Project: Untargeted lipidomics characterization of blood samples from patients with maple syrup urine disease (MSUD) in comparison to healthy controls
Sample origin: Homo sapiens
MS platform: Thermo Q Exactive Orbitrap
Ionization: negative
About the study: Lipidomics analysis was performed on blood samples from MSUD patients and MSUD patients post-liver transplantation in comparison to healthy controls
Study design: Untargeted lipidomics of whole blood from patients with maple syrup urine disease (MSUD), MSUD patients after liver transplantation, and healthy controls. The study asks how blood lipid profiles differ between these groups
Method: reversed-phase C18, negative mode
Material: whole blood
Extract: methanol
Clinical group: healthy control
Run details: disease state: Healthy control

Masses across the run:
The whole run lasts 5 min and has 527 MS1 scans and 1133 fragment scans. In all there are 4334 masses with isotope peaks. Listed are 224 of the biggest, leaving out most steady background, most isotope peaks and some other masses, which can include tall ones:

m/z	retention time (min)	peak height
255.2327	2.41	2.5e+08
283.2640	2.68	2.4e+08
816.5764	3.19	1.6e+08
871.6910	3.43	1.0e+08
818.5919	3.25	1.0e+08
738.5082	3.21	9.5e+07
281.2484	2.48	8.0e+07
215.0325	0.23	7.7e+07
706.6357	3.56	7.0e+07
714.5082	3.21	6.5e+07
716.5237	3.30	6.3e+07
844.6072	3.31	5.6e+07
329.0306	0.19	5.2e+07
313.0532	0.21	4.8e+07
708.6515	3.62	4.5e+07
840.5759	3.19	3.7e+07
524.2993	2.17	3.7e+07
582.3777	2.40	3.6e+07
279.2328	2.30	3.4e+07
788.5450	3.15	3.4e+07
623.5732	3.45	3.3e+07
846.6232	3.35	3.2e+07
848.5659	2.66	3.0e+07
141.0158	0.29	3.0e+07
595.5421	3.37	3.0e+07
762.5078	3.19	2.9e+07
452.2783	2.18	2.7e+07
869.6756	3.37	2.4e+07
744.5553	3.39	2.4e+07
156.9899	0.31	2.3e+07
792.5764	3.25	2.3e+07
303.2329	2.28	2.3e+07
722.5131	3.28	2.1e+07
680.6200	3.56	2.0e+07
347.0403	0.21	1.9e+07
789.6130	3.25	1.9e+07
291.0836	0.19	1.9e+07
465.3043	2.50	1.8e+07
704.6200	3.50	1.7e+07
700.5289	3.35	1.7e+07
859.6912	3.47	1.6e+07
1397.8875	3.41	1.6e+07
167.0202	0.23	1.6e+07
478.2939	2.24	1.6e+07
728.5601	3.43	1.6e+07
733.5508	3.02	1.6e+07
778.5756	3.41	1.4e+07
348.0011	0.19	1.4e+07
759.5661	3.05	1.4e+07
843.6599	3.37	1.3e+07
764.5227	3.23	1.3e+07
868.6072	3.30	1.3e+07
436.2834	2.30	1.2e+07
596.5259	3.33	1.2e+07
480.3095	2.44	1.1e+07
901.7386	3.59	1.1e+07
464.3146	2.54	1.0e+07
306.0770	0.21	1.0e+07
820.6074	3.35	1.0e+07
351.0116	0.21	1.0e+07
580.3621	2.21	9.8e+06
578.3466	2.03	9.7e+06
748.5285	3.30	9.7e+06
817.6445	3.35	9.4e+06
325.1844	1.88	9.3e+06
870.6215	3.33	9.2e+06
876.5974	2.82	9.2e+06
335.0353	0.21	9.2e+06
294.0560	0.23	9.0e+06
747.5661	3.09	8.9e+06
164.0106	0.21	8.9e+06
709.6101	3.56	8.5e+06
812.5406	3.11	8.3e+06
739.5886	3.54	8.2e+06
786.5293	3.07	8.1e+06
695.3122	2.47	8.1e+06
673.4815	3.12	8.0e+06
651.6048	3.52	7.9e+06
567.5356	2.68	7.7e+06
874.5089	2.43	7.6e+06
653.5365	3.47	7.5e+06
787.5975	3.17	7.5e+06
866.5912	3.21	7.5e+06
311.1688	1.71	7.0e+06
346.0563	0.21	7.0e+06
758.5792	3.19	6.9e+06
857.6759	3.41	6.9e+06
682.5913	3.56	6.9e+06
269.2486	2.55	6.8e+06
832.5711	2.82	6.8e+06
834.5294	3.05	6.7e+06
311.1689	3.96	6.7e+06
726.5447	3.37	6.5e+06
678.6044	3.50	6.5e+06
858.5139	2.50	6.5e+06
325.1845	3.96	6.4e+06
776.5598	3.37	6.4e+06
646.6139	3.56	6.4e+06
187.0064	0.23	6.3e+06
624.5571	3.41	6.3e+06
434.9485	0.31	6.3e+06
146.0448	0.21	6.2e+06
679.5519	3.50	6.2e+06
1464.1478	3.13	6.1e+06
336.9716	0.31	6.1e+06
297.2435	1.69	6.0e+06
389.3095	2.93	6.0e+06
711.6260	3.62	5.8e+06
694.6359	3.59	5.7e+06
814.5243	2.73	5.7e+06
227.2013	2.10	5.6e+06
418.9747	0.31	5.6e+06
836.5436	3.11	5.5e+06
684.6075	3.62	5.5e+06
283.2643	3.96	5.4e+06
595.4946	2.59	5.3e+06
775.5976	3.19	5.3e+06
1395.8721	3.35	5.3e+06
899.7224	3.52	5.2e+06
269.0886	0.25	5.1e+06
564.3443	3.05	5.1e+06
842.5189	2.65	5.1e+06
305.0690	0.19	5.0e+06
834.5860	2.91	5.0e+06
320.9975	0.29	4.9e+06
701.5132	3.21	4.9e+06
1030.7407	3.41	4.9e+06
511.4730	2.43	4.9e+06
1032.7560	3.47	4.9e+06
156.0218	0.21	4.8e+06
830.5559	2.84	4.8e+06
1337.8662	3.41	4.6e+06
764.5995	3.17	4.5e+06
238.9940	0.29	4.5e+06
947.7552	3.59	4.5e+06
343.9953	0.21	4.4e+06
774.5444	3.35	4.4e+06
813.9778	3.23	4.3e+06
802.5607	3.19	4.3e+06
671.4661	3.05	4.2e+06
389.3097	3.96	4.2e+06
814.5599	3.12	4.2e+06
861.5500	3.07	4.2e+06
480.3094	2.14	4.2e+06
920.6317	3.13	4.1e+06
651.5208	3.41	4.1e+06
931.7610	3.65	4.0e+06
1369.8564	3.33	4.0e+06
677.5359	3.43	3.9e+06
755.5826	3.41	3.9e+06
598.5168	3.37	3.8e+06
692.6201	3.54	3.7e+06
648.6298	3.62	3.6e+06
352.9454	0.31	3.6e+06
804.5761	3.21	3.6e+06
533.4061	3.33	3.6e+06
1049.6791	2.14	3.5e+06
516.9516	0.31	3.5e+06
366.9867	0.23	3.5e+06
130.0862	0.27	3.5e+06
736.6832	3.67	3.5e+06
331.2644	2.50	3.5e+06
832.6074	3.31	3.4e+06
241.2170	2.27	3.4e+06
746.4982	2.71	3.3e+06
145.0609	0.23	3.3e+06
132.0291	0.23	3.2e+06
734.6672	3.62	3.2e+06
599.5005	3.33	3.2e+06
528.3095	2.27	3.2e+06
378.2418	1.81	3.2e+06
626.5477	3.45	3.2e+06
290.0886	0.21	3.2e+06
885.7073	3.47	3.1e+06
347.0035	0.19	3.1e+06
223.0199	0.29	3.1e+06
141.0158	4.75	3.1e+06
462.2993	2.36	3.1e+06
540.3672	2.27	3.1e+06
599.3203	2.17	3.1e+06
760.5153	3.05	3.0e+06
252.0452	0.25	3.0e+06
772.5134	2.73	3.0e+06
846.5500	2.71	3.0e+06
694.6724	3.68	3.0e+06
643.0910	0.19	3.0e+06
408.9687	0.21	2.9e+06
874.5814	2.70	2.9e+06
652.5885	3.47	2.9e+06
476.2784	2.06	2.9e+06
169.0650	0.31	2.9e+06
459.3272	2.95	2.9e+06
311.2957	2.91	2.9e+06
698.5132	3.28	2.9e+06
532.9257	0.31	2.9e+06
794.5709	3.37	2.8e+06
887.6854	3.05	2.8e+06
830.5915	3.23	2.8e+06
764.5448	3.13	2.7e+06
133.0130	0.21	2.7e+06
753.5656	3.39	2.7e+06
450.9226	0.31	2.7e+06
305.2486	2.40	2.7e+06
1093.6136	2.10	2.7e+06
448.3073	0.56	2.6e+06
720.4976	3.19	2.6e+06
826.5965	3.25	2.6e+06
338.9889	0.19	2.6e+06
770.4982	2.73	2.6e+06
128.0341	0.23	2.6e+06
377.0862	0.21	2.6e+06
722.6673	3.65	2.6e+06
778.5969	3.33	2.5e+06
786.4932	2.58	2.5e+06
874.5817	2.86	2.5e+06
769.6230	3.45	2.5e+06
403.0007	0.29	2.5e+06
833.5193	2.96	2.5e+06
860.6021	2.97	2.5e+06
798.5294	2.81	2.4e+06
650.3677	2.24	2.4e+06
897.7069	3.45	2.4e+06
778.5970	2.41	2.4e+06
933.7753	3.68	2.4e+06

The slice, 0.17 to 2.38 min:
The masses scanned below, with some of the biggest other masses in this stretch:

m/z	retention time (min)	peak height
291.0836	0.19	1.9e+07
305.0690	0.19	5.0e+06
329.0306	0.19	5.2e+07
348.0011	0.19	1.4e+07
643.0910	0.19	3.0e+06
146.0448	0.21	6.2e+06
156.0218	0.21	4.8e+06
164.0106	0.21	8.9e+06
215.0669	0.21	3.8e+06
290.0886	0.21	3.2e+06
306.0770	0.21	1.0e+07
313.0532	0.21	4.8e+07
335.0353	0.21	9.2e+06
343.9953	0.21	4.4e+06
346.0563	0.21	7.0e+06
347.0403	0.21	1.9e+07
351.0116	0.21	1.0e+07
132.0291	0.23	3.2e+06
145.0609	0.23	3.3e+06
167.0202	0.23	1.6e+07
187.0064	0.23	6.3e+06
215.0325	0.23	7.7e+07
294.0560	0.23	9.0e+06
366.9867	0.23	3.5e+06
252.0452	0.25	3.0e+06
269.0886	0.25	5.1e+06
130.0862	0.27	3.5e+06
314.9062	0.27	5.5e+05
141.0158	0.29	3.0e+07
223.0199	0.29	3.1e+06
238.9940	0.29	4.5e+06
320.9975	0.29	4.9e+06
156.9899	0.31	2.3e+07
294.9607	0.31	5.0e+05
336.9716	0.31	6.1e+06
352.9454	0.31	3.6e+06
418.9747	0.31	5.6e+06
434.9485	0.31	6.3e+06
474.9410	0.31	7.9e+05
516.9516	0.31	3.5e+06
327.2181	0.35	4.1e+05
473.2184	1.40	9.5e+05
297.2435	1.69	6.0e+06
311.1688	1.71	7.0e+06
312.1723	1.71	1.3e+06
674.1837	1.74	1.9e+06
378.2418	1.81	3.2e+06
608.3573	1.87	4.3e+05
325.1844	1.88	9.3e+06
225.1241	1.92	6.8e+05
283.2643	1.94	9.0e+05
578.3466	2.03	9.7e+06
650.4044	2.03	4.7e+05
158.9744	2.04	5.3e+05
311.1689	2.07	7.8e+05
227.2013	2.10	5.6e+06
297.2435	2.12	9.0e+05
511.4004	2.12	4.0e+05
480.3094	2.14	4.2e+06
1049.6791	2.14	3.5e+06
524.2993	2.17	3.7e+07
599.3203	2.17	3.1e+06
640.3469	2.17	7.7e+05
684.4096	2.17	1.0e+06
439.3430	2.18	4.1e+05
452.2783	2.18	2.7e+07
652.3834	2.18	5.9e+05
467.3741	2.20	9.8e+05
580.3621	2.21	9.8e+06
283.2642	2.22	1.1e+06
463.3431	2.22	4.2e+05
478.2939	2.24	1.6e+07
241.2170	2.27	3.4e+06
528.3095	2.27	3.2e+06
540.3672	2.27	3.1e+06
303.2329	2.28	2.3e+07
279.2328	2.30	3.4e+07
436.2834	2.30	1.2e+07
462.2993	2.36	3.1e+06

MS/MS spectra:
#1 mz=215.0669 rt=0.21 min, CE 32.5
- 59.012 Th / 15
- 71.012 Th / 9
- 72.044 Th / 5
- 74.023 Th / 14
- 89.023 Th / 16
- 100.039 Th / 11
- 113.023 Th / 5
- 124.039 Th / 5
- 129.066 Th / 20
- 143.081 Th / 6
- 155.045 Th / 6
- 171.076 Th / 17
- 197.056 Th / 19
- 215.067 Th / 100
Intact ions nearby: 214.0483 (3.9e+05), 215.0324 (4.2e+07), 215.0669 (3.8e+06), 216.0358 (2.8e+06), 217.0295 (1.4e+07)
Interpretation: Neutral losses: H2O to 197.056, CO2 to 171.076, C3H2O3 to 129.066. The spectrum may be mixed.

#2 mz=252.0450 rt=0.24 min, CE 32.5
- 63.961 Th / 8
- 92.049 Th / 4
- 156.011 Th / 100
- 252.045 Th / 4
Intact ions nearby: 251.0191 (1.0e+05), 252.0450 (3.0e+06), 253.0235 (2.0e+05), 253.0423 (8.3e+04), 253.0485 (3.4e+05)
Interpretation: Likely formula C10H11N3O3S ([M-H]-, ion C10H10N3O3S-). This spectrum alone may not be enough to confirm it. Estimated probability 0.70.
Peaks: 156.011 C6H6NO2S- (C4H4N2O lost); 252.045 C10H10N3O3S- (precursor)

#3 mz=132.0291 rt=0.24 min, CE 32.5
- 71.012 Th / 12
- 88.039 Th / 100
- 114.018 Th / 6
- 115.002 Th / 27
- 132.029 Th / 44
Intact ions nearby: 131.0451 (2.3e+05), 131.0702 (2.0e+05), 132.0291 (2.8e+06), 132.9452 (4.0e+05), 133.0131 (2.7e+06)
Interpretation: Neutral losses: NH3 to 115.002, CO2 to 88.039.

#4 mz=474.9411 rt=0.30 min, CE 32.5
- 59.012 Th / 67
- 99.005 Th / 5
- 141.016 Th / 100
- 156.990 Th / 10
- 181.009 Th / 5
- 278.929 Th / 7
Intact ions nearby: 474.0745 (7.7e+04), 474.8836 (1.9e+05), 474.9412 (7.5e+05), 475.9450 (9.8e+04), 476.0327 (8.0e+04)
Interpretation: Likely salt cluster ion: C8H16O13PNa2K2-. Estimated probability 0.78.

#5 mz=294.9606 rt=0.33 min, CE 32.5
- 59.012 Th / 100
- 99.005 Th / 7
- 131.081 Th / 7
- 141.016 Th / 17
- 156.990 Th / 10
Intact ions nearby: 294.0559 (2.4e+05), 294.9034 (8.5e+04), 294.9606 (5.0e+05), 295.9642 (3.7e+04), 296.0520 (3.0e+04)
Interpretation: Likely salt cluster ion: C4H10O9PNaK-. Estimated probability 0.97.

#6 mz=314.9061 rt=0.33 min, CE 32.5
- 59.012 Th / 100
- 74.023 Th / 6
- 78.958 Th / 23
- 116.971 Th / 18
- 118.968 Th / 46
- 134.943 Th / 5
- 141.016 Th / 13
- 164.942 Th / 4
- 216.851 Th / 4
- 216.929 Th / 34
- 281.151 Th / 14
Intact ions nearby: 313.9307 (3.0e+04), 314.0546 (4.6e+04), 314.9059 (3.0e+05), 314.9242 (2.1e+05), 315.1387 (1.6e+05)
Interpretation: Likely inorganic or metal-containing ion. Estimated probability 0.80. The spectrum may be mixed.

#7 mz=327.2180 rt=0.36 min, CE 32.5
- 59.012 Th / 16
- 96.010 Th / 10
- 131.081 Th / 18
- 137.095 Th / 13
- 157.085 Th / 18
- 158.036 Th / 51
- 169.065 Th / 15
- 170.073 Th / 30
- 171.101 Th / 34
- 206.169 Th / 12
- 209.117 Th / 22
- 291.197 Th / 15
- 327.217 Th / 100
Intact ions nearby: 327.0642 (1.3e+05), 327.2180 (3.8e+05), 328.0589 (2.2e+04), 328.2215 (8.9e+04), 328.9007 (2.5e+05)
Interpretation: Tentative composition C18H31O5-. This scan alone may not settle the call.

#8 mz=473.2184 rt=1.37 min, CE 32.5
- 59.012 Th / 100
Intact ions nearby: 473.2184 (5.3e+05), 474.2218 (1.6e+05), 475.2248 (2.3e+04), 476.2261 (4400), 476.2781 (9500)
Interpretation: Tentative composition C26H33O8-. This scan alone may not settle the call. Some main peaks are unassigned, so the spectrum may be mixed.

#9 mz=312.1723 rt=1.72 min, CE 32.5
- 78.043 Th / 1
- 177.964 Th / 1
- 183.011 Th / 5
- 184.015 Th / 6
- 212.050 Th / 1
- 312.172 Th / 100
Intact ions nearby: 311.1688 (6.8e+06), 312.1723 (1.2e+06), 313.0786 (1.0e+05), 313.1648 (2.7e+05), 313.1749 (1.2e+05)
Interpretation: Ion formula C17H27O3S-; adduct and structure open. The selected precursor is its M+1 isotope peak.

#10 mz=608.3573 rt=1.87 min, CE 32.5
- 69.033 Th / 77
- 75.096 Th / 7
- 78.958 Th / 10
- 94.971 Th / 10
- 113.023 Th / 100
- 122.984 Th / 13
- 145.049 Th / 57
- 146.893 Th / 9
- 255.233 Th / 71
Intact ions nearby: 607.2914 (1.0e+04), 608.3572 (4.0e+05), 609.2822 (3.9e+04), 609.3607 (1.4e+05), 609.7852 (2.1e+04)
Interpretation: Ion formula C29H55NO10P-; adduct and structure open. Some main peaks are unassigned, so the spectrum may be mixed.

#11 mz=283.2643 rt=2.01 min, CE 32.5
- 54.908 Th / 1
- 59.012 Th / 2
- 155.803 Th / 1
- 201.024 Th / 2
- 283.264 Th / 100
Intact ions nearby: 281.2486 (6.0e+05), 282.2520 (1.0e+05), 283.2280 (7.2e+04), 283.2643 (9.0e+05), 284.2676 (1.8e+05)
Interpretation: Likely formula C18H36O2 ([M-H]-, ion C18H35O2-).

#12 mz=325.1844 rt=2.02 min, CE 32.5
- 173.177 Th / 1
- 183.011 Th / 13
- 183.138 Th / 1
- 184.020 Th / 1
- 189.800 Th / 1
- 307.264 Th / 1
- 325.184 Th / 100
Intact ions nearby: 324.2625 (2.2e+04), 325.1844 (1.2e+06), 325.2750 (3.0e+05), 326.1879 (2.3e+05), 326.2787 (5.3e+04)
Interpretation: [M-H]- of C18H30O3S; a weak lead is Dodecylbenzenesulfonic acid, CCCCCCCCCCCCc1ccc(S(=O)(=O)O)cc1 or something close to it. Estimated probability 0.66. Likely class: Benzene and substituted derivatives.
Peaks: 183.011 C8H7O3S- (C10H22 lost); 183.138 C11H19O2- (C7H10OS lost); 184.020 C8H8O3S-•; 325.184 C18H29O3S- (precursor)
Possible structures for C18H30O3S [M-H]- (probability): Dodecylbenzenesulfonic acid, CCCCCCCCCCCCc1ccc(S(=O)(=O)O)cc1 0.48; 4-dodecan-3-ylbenzenesulfonic acid, CCCCCCCCCC(CC)c1ccc(S(=O)(=O)O)cc1 0.09; 2-dodecylbenzenesulfonic acid, CCCCCCCCCCCCc1ccccc1S(=O)(=O)O 0.04; not listed 0.39

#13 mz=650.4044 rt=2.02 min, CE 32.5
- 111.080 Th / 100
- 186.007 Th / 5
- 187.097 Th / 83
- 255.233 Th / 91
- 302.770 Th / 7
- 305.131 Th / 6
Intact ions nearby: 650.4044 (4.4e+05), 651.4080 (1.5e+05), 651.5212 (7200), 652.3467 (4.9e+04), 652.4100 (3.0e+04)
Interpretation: Ion formula C32H61NO10P-; adduct and structure open. Estimated probability 0.99. Likely class: Glycerophospholipids.
Peaks: 187.097 C9H15O4-; 255.233 C16H31O2-; 305.131 C17H22O3P-

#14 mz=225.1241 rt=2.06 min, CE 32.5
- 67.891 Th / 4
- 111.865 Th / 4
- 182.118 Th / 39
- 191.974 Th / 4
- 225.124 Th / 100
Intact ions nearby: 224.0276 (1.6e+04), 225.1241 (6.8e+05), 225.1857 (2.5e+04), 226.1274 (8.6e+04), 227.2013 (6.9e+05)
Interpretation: Likely formula C11H18N2O3 ([M-H]-, ion C11H17N2O3-). Estimated probability 0.92. Likely class: Diazines. This scan alone may not settle the call.
Peaks: 182.118 C10H16NO2- (HNCO lost); 225.124 C11H17N2O3- (precursor)
Possible structures for C11H18N2O3 [M-H]- (probability): pentobarbital, CCCC(C)C1(CC)C(=O)NC(=O)NC1=O 0.24; Amobarbital, CCC1(CCC(C)C)C(=O)N=C(O)NC1=O 0.20; 5-ethyl-5-pentan-3-yl-1,3-diazinane-2,4,6-trione, CCC(CC)C1(CC)C(=O)NC(=O)NC1=O 0.04; 5-ethyl-5-(2-methylbutyl)-1,3-diazinane-2,4,6-trione, CCC(C)CC1(CC)C(=O)NC(=O)NC1=O 0.03; not listed 0.49

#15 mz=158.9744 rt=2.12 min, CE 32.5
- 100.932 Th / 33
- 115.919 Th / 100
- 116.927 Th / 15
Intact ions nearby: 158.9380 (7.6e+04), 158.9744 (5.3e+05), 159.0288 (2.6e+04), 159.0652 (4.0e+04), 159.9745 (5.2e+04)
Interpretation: Likely inorganic or metal-containing ion. Estimated probability 0.80.

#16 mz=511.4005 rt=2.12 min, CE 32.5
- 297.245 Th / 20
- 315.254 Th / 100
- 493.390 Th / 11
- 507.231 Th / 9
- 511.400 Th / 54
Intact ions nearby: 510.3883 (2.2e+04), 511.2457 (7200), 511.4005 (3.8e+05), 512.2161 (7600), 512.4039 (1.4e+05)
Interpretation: Tentative composition C30H55O6-. Estimated probability 0.90.
Peaks: 315.254 C18H35O4- (C12H20O2 lost); 493.390 C30H53O5- (H2O lost); 511.400 C30H55O6- (precursor)
Possible structures for C30H56O6 [M-H]- (probability): 10,10-di(hexanoyloxy)octadecanoic acid, CCCCCCCCC(CCCCCCCCC(=O)O)(OC(=O)CCCCC)OC(=O)CCCCC 0.12; not listed 0.88

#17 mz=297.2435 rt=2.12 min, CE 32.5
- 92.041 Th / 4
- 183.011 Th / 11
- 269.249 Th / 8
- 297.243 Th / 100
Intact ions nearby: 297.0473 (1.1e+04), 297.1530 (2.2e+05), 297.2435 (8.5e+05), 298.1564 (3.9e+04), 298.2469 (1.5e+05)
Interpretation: Ion formula C18H33O3-; adduct and structure open.

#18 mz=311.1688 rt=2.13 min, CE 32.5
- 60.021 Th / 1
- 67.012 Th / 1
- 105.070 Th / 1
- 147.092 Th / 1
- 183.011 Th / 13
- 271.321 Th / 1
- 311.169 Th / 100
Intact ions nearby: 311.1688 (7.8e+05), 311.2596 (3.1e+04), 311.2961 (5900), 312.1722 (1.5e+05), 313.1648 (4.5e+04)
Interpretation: Tentative composition C17H27O3S-. Estimated probability 0.56.
Peaks: 183.011 C8H7O3S- (C9H20 lost); 311.169 C17H27O3S- (precursor)
Possible structures for C17H28O3S [M-H]- (probability): C11-LAS, CCCCCCC(CCCC)c1ccc(S(=O)(=O)O)cc1 0.11; 4-undecan-3-ylbenzenesulfonic acid, CCCCCCCCC(CC)c1ccc(S(=O)(=O)O)cc1 0.04; 4-undecylbenzenesulfonic acid, CCCCCCCCCCCc1ccc(S(=O)(=O)O)cc1 0.03; not listed 0.82

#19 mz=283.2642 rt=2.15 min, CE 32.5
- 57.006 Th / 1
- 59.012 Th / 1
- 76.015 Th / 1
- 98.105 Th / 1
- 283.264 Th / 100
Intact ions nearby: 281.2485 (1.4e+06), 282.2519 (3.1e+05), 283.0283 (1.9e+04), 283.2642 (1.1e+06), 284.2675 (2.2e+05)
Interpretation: Tentative composition C18H35O2-.

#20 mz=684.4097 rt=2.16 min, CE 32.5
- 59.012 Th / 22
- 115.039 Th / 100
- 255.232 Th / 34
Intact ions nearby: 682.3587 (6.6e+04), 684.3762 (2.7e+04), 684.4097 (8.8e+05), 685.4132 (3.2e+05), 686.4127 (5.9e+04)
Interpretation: No annotation.

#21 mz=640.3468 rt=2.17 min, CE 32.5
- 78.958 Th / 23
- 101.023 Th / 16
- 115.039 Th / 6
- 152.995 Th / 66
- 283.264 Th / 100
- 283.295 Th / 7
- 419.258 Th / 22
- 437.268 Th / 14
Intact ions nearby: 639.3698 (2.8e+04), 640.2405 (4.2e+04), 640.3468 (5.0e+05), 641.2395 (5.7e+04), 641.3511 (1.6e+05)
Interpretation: Ion formula C29H55NO12P-; adduct and structure open. Another ion of the same compound would help confirm this.

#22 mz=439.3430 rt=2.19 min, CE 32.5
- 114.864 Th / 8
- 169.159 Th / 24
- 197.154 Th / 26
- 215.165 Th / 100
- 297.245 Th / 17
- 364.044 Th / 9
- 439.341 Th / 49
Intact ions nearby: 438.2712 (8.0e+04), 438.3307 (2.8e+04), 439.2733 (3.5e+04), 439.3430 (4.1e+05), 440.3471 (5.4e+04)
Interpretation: Tentative composition C26H47O5-. Estimated probability 0.72.
Peaks: 169.159 C11H21O-; 197.154 C12H21O2-; 215.165 C12H23O3-; 439.341 C26H47O5- (precursor)

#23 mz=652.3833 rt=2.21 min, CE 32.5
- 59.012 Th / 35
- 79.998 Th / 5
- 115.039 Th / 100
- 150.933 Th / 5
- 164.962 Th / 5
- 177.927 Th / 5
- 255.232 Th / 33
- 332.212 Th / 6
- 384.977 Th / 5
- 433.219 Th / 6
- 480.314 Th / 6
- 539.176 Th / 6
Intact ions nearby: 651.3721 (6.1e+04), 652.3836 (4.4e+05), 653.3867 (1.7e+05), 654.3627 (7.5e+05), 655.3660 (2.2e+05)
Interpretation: Tentative composition C31H59NO11P-. Another ion of the same compound would help confirm this.

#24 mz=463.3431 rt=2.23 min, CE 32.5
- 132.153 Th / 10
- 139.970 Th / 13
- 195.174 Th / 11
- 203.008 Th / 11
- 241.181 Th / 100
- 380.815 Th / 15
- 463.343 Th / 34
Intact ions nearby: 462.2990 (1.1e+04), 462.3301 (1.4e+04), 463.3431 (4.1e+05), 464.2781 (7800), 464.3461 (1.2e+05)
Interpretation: Ion formula C28H47O5-; adduct and structure open. Estimated probability 0.95.
Peaks: 195.174 C13H23O-; 241.181 C14H25O3-; 463.343 C28H47O5- (precursor)
Possible structures for C27H46O3 [M+HCOO]- (probability): 7alpha,25-dihydroxycholesterol, CC(CCCC(C)(C)O)C1CCC2C3C(O)C=C4CC(O)CCC4(C)C3CCC12C 0.13; cholest-5-ene-3beta,7alpha,26-triol, CC(CO)CCCC(C)C1CCC2C3C(O)C=C4CC(O)CCC4(C)C3CCC12C 0.03; not listed 0.84

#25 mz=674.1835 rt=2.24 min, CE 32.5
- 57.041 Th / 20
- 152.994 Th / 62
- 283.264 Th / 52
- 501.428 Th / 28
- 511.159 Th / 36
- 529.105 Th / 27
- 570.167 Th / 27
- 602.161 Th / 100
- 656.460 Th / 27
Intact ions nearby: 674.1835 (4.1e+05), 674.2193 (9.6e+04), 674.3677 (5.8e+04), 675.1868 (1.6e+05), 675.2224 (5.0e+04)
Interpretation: Not annotated.

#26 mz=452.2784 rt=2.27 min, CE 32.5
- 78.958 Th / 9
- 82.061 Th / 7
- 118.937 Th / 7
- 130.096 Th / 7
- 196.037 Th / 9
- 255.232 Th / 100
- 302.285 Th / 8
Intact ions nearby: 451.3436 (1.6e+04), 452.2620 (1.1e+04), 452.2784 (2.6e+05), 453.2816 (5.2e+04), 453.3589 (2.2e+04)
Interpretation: Level 3: LPE 16:0 | C21H44NO7P | [M-H]-. The spectrum gives chain length, not branching or attachment site.
Peaks: 255.232 C16H31O2- (C5H12NO5P lost)

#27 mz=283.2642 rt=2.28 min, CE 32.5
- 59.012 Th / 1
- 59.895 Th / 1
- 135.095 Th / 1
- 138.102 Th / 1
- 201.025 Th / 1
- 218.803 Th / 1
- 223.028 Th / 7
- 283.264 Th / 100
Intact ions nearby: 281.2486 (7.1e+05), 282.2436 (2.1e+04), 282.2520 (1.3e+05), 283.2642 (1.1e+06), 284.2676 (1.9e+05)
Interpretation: Tentative composition C18H35O2-. Possibly formed in the source.

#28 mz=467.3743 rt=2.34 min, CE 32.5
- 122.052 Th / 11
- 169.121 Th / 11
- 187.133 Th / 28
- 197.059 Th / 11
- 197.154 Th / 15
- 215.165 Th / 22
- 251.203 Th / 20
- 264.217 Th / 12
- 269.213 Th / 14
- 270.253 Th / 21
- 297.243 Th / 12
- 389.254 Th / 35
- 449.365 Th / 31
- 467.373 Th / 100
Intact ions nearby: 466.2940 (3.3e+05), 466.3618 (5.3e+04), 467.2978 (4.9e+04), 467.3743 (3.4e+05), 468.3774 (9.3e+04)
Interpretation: Ion formula C28H51O5-; adduct and structure open. This scan alone may not settle the call.

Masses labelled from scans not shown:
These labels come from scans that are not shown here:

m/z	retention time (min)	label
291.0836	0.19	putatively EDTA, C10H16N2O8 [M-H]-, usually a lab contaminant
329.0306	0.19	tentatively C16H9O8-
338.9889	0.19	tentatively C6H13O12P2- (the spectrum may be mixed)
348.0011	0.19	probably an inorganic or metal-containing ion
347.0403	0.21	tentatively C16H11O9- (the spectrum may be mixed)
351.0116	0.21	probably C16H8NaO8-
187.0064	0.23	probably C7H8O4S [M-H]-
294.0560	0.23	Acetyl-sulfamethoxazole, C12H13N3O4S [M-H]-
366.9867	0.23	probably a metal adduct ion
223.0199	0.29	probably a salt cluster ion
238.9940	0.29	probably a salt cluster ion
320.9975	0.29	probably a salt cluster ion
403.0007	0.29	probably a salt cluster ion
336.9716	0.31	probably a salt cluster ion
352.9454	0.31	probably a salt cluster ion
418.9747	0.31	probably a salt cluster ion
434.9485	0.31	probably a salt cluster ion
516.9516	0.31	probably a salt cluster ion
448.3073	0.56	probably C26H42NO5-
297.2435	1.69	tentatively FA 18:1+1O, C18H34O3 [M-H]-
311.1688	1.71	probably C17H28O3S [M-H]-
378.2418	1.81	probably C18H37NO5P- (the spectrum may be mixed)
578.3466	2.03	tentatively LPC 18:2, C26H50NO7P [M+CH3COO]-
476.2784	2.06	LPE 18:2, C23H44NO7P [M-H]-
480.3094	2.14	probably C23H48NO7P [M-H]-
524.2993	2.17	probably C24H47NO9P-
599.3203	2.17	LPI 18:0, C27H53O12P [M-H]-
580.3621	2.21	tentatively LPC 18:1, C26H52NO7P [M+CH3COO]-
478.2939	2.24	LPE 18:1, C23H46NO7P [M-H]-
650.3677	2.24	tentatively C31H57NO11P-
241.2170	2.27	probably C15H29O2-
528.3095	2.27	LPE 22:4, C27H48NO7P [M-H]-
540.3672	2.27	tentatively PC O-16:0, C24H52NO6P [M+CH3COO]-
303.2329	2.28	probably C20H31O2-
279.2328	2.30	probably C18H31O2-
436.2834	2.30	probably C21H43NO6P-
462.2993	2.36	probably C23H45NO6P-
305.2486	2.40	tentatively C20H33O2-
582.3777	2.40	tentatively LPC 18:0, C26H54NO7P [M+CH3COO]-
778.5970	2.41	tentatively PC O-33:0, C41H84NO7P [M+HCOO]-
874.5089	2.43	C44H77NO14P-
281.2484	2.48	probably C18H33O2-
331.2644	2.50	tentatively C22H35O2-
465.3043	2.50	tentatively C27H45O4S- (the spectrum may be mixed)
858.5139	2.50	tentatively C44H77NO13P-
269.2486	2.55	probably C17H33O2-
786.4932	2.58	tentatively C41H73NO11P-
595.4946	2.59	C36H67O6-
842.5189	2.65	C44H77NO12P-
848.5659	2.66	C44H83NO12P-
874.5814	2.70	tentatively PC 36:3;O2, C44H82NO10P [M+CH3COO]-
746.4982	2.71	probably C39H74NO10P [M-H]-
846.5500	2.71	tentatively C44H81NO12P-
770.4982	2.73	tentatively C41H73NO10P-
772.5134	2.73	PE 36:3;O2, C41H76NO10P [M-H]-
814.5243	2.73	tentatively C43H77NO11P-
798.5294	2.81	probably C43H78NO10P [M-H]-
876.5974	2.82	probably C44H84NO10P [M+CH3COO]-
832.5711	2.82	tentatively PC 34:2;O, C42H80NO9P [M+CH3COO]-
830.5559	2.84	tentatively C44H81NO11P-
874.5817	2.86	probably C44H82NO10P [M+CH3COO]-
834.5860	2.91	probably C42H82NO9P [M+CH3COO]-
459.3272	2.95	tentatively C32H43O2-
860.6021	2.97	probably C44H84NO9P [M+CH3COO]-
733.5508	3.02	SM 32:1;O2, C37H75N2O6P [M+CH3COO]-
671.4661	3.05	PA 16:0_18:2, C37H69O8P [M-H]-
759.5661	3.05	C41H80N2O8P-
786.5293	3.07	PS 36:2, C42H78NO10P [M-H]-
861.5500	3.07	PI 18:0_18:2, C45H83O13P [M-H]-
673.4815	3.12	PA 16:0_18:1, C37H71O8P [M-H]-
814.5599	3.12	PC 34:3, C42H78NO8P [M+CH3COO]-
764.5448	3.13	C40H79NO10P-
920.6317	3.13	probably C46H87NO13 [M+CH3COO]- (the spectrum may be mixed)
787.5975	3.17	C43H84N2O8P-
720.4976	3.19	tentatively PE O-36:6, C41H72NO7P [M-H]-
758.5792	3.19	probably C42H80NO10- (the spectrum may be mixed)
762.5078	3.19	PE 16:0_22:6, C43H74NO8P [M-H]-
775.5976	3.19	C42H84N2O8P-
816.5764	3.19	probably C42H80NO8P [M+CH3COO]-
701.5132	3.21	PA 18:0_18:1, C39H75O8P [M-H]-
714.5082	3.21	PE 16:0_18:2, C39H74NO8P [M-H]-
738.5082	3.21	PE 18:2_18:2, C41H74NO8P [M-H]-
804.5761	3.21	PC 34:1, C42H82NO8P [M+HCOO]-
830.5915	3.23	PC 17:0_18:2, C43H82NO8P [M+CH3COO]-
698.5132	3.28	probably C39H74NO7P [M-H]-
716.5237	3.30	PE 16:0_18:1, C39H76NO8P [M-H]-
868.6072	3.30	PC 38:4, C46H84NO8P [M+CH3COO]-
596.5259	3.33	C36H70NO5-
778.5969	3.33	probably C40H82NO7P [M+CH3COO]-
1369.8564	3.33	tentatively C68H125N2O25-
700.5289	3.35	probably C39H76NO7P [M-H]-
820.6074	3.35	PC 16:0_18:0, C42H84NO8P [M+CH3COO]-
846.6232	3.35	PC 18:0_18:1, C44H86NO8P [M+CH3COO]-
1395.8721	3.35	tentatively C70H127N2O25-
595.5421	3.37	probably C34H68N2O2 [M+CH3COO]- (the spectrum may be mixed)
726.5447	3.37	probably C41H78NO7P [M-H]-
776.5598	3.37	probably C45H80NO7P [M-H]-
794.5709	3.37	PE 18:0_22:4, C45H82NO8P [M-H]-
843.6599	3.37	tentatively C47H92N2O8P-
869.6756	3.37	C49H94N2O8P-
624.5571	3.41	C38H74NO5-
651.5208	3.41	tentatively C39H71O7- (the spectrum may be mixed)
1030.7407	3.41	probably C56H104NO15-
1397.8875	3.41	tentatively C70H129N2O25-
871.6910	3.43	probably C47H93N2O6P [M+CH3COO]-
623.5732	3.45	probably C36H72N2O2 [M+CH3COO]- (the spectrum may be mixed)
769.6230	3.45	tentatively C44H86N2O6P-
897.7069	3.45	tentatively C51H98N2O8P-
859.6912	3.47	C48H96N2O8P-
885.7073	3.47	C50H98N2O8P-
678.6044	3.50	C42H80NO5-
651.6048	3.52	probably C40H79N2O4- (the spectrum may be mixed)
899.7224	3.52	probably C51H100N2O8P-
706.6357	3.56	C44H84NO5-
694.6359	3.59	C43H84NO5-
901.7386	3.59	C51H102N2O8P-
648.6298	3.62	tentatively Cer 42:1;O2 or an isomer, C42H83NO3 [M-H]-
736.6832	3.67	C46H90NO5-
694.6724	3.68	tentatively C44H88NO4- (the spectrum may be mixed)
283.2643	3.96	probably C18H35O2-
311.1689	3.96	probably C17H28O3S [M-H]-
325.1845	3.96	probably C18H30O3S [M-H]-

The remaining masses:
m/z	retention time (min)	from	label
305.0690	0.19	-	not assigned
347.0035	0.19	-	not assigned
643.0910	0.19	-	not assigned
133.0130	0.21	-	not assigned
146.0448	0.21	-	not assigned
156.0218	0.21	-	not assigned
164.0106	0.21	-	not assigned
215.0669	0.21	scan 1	not assigned
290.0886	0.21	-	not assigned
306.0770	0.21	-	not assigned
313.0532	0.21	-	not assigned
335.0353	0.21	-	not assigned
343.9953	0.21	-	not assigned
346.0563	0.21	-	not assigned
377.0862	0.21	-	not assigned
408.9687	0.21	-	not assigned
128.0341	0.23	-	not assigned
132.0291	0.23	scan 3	not assigned
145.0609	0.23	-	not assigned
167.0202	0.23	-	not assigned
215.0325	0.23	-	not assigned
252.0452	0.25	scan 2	probably C10H11N3O3S [M-H]-
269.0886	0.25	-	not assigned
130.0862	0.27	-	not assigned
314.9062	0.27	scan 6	probably an inorganic or metal-containing ion
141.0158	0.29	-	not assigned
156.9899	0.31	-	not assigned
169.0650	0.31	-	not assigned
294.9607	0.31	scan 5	probably a salt cluster ion
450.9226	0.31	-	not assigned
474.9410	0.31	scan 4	probably a salt cluster ion
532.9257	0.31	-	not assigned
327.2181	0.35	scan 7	tentatively C18H31O5-
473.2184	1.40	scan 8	tentatively C26H33O8- (the spectrum may be mixed)
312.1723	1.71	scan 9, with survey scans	probably an isotope peak of 311.1688
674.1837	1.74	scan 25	not assigned
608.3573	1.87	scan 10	probably C29H55NO10P- (the spectrum may be mixed)
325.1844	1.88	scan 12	tentatively Dodecylbenzenesulfonic acid or an isomer, C18H30O3S [M-H]-, usually a lab contaminant
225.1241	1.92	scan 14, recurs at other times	probably C11H18N2O3 [M-H]- (perhaps background, or a peak's tail)
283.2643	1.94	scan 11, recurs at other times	probably C18H36O2 [M-H]- (perhaps background, or a peak's tail)
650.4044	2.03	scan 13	C32H61NO10P-
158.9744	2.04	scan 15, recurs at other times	probably an inorganic or metal-containing ion (perhaps background, or a peak's tail)
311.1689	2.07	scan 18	tentatively C17H27O3S-
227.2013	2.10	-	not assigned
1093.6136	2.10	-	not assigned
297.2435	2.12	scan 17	probably C18H33O3-
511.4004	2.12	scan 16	tentatively C30H55O6-
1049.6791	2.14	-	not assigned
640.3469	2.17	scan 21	probably C29H55NO12P-
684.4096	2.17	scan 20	not assigned
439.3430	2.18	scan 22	tentatively C26H47O5-
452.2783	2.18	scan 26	LPE 16:0, C21H44NO7P [M-H]-
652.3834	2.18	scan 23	tentatively C31H59NO11P-
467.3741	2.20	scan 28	probably C28H51O5-
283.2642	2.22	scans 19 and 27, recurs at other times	tentatively C18H35O2- (perhaps background, or a peak's tail)
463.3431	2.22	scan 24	C28H47O5-
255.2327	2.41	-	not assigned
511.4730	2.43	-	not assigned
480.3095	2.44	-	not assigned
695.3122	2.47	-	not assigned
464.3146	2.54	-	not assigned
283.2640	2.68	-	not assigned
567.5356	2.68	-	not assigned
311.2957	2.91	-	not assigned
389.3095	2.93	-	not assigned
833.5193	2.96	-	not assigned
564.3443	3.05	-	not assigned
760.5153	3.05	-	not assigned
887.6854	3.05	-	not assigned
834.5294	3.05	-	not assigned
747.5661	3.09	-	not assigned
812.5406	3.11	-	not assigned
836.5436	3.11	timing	probably [M-H+CH3COONa]- of the molecule that gives 814.5599 (PC 34:3)
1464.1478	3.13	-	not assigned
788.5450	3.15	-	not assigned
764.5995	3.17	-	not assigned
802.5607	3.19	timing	probably [M+HCOO]- of the molecule that gives 816.5764 (C42H80NO8P)
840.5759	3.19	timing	probably [M-H+CH3COONa]- of the molecule that gives 804.5761 (PC 34:1)
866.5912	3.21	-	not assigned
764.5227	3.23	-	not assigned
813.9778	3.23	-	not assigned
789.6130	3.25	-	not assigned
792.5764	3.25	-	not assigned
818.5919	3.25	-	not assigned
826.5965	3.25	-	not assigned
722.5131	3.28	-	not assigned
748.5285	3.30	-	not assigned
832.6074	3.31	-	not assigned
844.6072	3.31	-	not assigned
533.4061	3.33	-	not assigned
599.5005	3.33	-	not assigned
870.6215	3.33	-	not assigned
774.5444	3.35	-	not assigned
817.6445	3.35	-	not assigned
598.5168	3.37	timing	probably [M+NO3]- of the molecule that gives 595.5421 (C34H68N2O2)
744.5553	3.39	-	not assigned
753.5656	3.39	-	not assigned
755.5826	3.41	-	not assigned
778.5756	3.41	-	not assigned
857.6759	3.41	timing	probably [M+HCOO]- of the molecule that gives 871.6910 (C47H93N2O6P)
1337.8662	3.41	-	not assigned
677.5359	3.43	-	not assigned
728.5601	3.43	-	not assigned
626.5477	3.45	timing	probably [M+NO3]- of the molecule that gives 623.5732 (C36H72N2O2)
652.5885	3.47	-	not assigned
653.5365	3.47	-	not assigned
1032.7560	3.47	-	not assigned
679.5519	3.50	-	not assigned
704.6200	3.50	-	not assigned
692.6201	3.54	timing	probably [M+HCOO]- of the molecule that gives 706.6357 (C42H81NO3)
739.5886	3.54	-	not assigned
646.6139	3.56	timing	probably [M-H]- of the molecule that gives 706.6357 (C42H81NO3)
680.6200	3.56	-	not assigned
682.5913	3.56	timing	probably [M+Cl]- of the molecule that gives 706.6357 (C42H81NO3)
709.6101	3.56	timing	probably [M+NO3]- of the molecule that gives 706.6357 (C42H81NO3)
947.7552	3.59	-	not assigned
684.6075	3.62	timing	probably [M+Cl]- of the molecule that gives 648.6298 (tentatively Cer 42:1;O2 or an isomer)
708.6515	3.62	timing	probably [M+CH3COO]- of the molecule that gives 648.6298 (tentatively Cer 42:1;O2 or an isomer)
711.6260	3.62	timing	probably [M+NO3]- of the molecule that gives 648.6298 (tentatively Cer 42:1;O2 or an isomer)
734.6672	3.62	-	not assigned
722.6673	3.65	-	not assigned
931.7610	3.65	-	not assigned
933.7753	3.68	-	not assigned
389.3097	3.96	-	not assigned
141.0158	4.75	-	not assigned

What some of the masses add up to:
- At 3.12 min, 2 masses probably come from one molecule, PC 34:3 (C42H78NO8P): 814.5599 [M+CH3COO]- and 836.5436 [M-H+CH3COONa]-.
- At 3.19 min, 2 masses probably come from one molecule, C42H80NO8P: 816.5764 [M+CH3COO]- and 802.5607 [M+HCOO]-.
- At 3.21 min, 2 masses probably come from one molecule, PC 34:1 (C42H82NO8P): 804.5761 [M+HCOO]- and 840.5759 [M-H+CH3COONa]-.
- At 3.37 min, 2 masses probably come from one molecule, C34H68N2O2: 595.5421 [M+CH3COO]- and 598.5168 [M+NO3]-.
- At 3.43 min, 2 masses probably come from one molecule, C47H93N2O6P: 871.6910 [M+CH3COO]- and 857.6759 [M+HCOO]-.
- At 3.45 min, 2 masses probably come from one molecule, C36H72N2O2: 623.5732 [M+CH3COO]- and 626.5477 [M+NO3]-.
- At 3.56 min, 5 masses probably come from one molecule, C42H81NO3: 706.6357 [M+CH3COO]-, 646.6139 [M-H]-, 692.6201 [M+HCOO]-, 682.5913 [M+Cl]- and 709.6101 [M+NO3]-.
- At 3.62 min, 4 masses probably come from one molecule, tentatively Cer 42:1;O2 or an isomer (C42H83NO3): 648.6298 [M-H]-, 708.6515 [M+CH3COO]-, 684.6075 [M+Cl]- and 711.6260 [M+NO3]-.